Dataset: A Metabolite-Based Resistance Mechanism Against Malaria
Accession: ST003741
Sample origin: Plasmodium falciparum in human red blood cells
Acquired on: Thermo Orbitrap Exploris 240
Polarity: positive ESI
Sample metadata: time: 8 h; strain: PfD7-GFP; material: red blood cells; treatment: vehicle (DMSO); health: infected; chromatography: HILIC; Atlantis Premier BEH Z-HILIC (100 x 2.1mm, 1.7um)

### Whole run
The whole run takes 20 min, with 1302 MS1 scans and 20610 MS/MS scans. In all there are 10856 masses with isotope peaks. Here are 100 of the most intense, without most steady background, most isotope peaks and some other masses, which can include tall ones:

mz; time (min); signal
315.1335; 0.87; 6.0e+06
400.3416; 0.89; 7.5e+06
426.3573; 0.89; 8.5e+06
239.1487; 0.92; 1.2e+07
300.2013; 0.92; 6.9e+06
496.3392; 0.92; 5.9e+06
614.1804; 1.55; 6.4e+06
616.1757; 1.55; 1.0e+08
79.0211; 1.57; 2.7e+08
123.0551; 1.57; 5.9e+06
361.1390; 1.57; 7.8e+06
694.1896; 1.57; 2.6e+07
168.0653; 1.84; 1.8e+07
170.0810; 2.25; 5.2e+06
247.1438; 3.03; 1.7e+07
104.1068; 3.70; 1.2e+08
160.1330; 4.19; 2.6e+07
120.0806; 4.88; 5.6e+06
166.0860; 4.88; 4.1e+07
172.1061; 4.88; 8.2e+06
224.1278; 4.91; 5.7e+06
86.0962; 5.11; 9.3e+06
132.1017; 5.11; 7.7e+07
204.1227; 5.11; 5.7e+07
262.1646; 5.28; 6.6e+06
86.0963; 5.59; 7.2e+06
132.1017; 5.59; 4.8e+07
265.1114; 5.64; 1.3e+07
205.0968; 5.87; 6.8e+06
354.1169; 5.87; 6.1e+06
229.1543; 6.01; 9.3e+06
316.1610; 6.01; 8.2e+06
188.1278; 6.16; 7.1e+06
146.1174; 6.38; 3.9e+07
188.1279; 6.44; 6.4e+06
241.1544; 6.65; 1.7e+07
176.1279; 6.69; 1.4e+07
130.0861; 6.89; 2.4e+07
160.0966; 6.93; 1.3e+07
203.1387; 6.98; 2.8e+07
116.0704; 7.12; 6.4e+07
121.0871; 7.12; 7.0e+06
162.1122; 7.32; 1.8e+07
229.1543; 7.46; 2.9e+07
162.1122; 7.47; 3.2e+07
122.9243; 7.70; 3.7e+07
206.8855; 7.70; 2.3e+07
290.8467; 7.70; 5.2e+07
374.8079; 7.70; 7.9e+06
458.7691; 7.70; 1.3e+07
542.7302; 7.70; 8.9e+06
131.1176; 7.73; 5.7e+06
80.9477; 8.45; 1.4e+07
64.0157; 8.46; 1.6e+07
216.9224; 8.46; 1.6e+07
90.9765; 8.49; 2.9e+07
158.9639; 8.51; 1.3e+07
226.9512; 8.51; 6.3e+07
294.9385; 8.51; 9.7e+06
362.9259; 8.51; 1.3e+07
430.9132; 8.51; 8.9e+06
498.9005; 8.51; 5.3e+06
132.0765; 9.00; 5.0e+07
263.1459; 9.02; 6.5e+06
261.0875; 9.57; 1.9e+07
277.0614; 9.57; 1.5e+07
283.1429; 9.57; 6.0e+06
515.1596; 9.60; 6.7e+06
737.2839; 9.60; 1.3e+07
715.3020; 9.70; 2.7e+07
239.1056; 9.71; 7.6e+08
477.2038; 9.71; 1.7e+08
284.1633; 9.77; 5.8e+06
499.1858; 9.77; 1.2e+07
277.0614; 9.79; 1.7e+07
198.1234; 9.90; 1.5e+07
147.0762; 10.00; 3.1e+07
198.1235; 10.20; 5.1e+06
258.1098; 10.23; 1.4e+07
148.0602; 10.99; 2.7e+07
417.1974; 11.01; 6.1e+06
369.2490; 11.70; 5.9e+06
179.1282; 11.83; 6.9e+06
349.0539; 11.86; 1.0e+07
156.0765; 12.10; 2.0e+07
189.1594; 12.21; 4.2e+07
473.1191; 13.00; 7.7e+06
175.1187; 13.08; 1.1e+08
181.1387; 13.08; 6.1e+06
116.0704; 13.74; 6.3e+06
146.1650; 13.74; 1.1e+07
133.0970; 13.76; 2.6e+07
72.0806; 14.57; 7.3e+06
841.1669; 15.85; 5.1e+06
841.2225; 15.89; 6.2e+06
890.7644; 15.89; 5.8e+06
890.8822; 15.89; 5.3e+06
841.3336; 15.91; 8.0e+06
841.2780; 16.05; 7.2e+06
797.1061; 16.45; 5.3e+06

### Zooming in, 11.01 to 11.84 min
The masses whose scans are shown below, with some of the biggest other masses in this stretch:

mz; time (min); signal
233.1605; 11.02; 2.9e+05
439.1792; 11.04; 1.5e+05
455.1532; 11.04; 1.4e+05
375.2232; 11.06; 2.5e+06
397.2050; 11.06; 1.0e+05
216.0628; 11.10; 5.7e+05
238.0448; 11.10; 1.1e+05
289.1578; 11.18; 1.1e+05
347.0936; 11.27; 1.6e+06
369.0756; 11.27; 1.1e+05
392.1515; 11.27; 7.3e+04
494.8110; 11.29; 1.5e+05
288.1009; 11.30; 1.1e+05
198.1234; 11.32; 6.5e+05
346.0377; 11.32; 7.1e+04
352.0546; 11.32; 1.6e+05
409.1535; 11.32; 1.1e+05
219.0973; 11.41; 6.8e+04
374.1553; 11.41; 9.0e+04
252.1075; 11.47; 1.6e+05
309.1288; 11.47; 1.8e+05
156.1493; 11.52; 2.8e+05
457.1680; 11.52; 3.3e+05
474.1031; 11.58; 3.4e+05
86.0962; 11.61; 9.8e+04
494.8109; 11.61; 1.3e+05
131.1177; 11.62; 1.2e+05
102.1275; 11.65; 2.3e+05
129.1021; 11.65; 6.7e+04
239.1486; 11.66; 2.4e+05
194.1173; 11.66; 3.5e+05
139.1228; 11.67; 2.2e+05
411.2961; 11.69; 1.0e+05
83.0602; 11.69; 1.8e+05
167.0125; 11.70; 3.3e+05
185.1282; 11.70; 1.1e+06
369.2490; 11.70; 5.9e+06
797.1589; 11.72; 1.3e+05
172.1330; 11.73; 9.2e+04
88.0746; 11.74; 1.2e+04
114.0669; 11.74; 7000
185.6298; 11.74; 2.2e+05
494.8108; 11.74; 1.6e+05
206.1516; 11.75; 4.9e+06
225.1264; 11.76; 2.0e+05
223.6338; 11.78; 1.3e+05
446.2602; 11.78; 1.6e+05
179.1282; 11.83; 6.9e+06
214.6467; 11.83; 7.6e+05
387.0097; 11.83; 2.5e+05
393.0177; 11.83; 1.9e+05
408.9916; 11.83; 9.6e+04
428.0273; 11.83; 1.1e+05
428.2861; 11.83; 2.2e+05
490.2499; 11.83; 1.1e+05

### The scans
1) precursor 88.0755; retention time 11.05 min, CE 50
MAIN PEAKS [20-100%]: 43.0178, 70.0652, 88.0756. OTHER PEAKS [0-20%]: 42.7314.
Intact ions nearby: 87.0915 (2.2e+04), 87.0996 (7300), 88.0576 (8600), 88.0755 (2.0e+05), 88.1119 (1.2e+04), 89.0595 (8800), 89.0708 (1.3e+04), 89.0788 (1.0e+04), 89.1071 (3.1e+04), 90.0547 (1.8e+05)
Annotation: Composition C4H10NO+; not identified further. Possibly formed in the source.
Fragment ions: 88.0756: C4H10NO+ precursor | 70.0652: C4H8N+ (H2O lost) | 43.0178: C2H3O+ (C2H7N lost)

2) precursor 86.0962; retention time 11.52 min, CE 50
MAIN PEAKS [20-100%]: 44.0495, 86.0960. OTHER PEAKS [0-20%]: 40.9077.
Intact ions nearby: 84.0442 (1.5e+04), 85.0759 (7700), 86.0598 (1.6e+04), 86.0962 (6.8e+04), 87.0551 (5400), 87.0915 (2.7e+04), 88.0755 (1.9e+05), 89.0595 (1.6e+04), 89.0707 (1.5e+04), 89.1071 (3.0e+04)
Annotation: Likely formula C5H11N ([M+H]+, ion C5H12N+). This scan alone may not settle the call.
Ranked candidates: 0.28 Piperidine, C1CCNCC1 as [M+H]+ | 0.05 4-aminopentan-2-ol, CC(N)CC(C)O as [M+H-H2O]+ | 0.03 3-methylbutan-1-imine, CC(C)CC=N as [M+H]+ | 0.64 none of these
Fragment ions: 86.0960: C5H12N+ precursor | 44.0495: C2H6N+ (C3H6 lost)

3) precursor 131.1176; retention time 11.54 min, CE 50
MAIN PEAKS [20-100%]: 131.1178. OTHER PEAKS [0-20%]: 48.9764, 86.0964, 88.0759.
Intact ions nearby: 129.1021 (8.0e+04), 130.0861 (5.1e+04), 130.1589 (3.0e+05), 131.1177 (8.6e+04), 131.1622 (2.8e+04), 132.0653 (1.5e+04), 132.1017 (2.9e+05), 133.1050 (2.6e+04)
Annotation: Likely formula C6H14N2O ([M+H]+, ion C6H15N2O+).
Ranked candidates for C6H14N2O [M+H]+: 0.08 isoleucinamide, CCC(C)C(N)C(N)=O | 0.05 2-(ethylamino)butanamide, CCNC(CC)C(N)=O | 0.03 N-(1-aminoethyl)butanamide, CCCC(=O)NC(C)N | 0.84 none of these
Fragment ions: 131.1178: C6H15N2O+ precursor | 88.0759: C4H10NO+ (C2H5N lost) | 86.0964: C5H12N+ (CH3NO lost)

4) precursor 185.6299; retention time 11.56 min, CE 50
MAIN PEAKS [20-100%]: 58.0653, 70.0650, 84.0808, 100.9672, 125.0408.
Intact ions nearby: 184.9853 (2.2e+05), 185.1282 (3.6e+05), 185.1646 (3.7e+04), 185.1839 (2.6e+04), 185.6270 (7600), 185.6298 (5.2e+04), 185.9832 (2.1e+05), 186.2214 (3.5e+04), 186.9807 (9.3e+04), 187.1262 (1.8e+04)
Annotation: Unassigned. The spectrum may be mixed.

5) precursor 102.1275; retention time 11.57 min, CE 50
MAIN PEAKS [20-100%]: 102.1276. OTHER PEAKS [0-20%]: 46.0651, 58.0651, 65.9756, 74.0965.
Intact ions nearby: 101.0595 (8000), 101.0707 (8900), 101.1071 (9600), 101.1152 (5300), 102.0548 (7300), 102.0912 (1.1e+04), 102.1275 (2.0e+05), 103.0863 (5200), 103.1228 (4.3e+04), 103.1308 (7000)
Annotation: [M+H]+ of C6H15N, probably Triethylamine, CCN(CC)CC.
Ranked candidates for C6H15N [M+H]+: 0.71 Triethylamine, CCN(CC)CC | 0.29 none of these
Fragment ions: 102.1276: C6H16N+ precursor | 74.0965: C4H12N+ (C2H4 lost) | 58.0651: C3H8N+ (C3H8 lost) | 46.0651: C2H8N+ (C4H8 lost)

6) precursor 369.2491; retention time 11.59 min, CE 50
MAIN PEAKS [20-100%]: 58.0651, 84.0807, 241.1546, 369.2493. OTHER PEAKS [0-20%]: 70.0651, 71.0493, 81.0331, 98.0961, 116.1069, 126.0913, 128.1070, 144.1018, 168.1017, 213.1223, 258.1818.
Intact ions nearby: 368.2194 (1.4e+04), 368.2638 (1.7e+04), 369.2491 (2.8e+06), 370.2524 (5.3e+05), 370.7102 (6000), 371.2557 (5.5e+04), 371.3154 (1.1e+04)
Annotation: Best ion formula, uncertain: C18H33N4O4+.
Fragment ions: 369.2493: C18H33N4O4+ precursor | 241.1546: C12H21N2O3+ | 144.1018: C7H14NO2+ | 128.1070: C7H14NO+ | 126.0913: C7H12NO+ | 116.1069: C6H14NO+ | 84.0807: C5H10N+ | 70.0651: C4H8N+ | 58.0651: C3H8N+

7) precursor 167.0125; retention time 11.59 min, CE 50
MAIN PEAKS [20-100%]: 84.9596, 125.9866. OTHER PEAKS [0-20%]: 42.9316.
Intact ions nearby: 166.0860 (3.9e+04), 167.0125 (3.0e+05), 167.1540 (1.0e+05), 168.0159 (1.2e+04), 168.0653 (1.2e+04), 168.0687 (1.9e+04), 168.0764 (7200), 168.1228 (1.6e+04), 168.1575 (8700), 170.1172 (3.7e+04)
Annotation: Reads as calcium adduct ion (CaC5H7N2O2+). This scan alone may not settle the call.

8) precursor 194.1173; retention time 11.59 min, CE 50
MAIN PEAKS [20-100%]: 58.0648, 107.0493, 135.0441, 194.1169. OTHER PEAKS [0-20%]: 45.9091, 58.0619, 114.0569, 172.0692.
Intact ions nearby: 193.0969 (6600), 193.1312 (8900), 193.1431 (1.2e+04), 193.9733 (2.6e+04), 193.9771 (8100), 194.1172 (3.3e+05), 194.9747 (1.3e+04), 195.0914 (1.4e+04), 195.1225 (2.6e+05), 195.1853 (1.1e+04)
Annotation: Neutral losses: C3H9N to 135.0441. Fragments with one fitting formula: 107.0493 C7H7O+, 58.0648 C3H8N+.

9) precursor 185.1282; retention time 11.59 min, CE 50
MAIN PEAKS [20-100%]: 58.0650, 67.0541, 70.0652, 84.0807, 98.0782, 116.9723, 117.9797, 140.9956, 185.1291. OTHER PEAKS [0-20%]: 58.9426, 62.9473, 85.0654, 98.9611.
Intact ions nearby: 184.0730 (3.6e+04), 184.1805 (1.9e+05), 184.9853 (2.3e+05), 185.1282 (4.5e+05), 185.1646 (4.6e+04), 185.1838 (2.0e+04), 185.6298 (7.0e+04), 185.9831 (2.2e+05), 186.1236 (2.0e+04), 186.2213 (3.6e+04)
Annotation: Reads as multiply charged ion. Another ion of the same compound would help confirm this.

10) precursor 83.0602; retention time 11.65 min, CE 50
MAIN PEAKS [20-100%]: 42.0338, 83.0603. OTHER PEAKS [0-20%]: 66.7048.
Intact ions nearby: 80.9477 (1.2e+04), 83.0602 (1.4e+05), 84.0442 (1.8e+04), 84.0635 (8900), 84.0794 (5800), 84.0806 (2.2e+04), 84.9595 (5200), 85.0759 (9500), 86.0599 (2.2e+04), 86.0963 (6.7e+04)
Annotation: Composition C4H7N2+; not identified further. This scan alone may not settle the call.
Fragment ions: 83.0603: C4H7N2+ precursor | 42.0338: C2H4N+ (C2H3N lost)

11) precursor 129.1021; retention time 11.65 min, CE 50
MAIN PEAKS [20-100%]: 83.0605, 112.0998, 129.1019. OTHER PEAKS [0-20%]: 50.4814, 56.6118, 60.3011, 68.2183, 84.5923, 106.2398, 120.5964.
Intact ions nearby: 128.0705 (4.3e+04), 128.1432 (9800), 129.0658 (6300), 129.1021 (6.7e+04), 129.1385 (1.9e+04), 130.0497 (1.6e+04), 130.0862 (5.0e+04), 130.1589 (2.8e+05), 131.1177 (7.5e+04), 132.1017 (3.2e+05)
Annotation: Likely formula C6H12N2O ([M+H]+, ion C6H13N2O+).

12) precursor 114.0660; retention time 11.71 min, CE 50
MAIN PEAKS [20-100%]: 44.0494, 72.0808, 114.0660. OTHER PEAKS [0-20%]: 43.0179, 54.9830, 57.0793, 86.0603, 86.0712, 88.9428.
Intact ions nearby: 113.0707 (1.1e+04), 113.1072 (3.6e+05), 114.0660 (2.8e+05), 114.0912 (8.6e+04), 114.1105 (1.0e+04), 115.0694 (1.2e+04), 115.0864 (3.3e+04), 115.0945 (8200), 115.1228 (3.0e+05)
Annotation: [M+H]+ of C4H7N3O, probably Creatinine, CN1CC(=O)NC1=N. Class: Carboxylic acids and derivatives.
Ranked candidates for C4H7N3O [M+H]+: 0.87 Creatinine, CN1CC(=O)NC1=N | 0.13 none of these
Fragment ions: 114.0660: C4H8N3O+ precursor | 86.0712: C3H8N3+ (CO lost) | 44.0494: C2H6N+ (C2H2N2O lost) | 43.0179: C2H3O+ (C2H5N3 lost)

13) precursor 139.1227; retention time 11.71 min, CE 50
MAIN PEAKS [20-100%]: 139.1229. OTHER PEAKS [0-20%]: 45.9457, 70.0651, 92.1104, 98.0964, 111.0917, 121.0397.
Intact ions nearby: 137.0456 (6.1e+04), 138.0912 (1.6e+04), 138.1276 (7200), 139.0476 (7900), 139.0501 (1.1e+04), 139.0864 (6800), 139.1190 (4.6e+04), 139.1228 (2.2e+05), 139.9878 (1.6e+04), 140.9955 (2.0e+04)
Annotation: Composition C8H15N2+; not identified further.
Fragment ions: 139.1229: C8H15N2+ precursor | 111.0917: C6H11N2+ (C2H4 lost) | 98.0964: C6H12N+ (C2H3N lost) | 70.0651: C4H8N+ (C4H7N lost)

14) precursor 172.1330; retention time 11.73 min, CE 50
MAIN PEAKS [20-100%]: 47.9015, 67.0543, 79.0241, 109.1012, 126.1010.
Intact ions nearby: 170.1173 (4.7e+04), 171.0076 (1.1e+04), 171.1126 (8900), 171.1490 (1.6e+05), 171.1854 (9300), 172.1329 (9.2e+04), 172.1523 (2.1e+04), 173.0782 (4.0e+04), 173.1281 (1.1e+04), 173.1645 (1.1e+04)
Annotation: Composition C9H18NO2+; not identified further. Much of the strong signal is not assigned to this ion.

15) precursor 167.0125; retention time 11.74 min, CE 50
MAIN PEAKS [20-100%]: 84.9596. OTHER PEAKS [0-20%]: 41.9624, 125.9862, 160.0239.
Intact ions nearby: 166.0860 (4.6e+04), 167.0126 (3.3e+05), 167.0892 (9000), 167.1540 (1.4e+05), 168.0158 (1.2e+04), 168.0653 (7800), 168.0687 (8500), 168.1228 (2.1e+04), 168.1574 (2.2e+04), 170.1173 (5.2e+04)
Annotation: Reads as inorganic or metal-containing ion.

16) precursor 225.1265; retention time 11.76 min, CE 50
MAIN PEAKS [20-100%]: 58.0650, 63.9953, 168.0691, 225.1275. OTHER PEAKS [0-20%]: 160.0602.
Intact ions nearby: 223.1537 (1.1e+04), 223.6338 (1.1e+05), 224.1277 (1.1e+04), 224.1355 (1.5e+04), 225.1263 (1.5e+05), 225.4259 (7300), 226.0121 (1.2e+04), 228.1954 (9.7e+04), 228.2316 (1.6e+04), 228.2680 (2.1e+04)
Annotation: Best ion formula, uncertain: C8H21N2O3S+.
Fragment ions: 225.1275: C8H21N2O3S+ precursor | 168.0691: C5H14NO3S+ (C3H7N lost) | 58.0650: C3H8N+

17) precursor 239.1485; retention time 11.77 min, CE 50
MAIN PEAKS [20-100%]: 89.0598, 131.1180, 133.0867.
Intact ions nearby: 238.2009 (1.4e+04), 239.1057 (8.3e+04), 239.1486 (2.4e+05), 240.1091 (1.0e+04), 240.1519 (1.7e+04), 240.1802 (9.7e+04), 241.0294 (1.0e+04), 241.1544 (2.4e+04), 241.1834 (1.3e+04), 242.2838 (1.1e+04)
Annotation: Tentatively pentaethylene glycol, OCCOCCOCCOCCOCCO (C10H22O6, [M+H]+). This scan alone may not settle the call.
Ranked candidates for C10H22O6 [M+H]+: 0.55 pentaethylene glycol, OCCOCCOCCOCCOCCO | 0.45 none of these
Fragment ions: 133.0867: C6H13O3+ | 89.0598: C4H9O2+

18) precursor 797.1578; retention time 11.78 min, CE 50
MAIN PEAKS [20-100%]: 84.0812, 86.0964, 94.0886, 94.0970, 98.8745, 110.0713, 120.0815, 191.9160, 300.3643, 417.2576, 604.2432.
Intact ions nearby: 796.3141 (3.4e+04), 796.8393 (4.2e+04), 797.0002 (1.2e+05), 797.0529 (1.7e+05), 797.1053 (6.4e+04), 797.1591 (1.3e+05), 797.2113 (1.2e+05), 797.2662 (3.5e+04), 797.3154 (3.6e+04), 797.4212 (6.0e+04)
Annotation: Fragments with one fitting formula: 110.0713 C5H8N3+, 86.0964 C5H12N+, 84.0812 C5H10N+. Often a marker: 110.0713 (histidine immonium), 86.0964 (leucine or isoleucine immonium), 84.0812 (lysine or pipecolate immonium); isomers are possible. The spectrum may be mixed.

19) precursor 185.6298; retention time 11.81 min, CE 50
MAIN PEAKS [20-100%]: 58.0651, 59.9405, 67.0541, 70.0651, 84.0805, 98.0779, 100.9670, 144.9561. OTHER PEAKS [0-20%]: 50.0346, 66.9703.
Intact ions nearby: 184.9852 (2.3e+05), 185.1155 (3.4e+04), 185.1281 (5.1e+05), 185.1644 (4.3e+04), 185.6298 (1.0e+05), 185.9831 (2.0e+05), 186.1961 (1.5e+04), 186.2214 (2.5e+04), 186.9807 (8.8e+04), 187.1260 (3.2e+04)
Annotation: No confident match or formula. The spectrum may be mixed.

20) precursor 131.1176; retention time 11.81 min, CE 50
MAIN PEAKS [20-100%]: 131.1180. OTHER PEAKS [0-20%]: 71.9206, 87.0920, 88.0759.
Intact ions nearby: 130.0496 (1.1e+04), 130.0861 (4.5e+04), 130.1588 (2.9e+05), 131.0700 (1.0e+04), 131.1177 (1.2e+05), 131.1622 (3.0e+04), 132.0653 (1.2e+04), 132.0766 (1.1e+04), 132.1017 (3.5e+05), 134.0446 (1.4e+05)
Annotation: Likely formula C6H14N2O ([M+H]+, ion C6H15N2O+).
Ranked candidates for C6H14N2O [M+H]+: 0.14 butan-2-ylimino-ethyl-oxidoazanium, CCC(C)N=[N+]([O-])CC | 0.05 1-Piperazineethanol, OCCN1CCNCC1 | 0.81 none of these
Fragment ions: 131.1180: C6H15N2O+ precursor | 88.0759: C4H10NO+ (C2H5N lost) | 87.0920: C4H11N2+ (C2H4O lost)

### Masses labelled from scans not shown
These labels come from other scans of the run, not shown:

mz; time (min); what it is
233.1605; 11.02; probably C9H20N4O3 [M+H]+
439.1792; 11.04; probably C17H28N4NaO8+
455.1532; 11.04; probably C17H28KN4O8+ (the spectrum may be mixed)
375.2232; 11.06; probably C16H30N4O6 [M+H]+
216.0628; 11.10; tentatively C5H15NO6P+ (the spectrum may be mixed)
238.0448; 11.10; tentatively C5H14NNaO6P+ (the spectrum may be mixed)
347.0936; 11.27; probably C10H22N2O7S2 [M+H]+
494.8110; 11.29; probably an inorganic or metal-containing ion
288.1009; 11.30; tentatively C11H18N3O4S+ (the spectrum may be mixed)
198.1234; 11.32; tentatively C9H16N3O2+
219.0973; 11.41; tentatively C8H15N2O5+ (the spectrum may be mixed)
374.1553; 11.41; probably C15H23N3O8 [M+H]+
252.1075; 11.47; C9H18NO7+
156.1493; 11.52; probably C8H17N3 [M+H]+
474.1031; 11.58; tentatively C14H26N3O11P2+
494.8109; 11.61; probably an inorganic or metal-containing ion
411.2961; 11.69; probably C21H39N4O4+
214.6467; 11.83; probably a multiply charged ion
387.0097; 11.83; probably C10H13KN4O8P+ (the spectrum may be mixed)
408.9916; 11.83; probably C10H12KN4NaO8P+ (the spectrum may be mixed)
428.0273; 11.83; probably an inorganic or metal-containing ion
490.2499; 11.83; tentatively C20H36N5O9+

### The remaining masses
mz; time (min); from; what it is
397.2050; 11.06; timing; probably [M+Na]+ of the molecule that gives 375.2232 (C16H30N4O6)
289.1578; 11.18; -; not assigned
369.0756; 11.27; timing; probably [M+Na]+ of the molecule that gives 347.0936 (C10H22N2O7S2)
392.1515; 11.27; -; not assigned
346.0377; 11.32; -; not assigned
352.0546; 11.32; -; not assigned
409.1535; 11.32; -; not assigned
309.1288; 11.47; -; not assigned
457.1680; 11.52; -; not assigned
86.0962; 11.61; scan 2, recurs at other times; probably C5H11N [M+H]+ (perhaps background, or a peak's tail)
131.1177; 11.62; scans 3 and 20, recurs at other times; probably C6H14N2O [M+H]+ (perhaps background, or a peak's tail)
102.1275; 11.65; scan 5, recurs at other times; likely Triethylamine, C6H15N [M+H]+, usually a lab contaminant (perhaps background, or a peak's tail)
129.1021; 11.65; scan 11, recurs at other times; probably C6H12N2O [M+H]+ (perhaps background, or a peak's tail)
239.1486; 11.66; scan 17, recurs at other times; tentatively pentaethylene glycol, C10H22O6 [M+H]+, usually a lab contaminant (perhaps background, or a peak's tail)
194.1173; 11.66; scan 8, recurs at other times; not assigned (perhaps background, or a peak's tail)
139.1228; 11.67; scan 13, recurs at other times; C8H15N2+ (perhaps background, or a peak's tail)
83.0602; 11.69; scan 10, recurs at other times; probably C4H7N2+ (perhaps background, or a peak's tail)
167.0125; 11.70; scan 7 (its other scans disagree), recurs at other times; probably a calcium adduct ion (perhaps background, or a peak's tail)
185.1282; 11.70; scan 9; probably a multiply charged ion
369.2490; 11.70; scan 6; tentatively C18H33N4O4+
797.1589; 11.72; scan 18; not assigned
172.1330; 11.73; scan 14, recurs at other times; probably C9H18NO2+ (the spectrum may be mixed) (perhaps background, or a peak's tail)
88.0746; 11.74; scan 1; C4H10NO+
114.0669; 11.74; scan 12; likely Creatinine, C4H7N3O [M+H]+
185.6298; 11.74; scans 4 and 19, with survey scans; probably an isotope peak of 185.1282
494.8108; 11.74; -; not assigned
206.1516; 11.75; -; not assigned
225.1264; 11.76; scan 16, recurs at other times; tentatively C8H21N2O3S+ (perhaps background, or a peak's tail)
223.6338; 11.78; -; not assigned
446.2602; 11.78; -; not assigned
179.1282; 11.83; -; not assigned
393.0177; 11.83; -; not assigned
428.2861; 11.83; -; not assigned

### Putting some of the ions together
- At 11.06 min, 2 masses probably come from one molecule, C16H30N4O6: 375.2232 [M+H]+ and 397.2050 [M+Na]+.
- At 11.27 min, 2 masses probably come from one molecule, C10H22N2O7S2: 347.0936 [M+H]+ and 369.0756 [M+Na]+.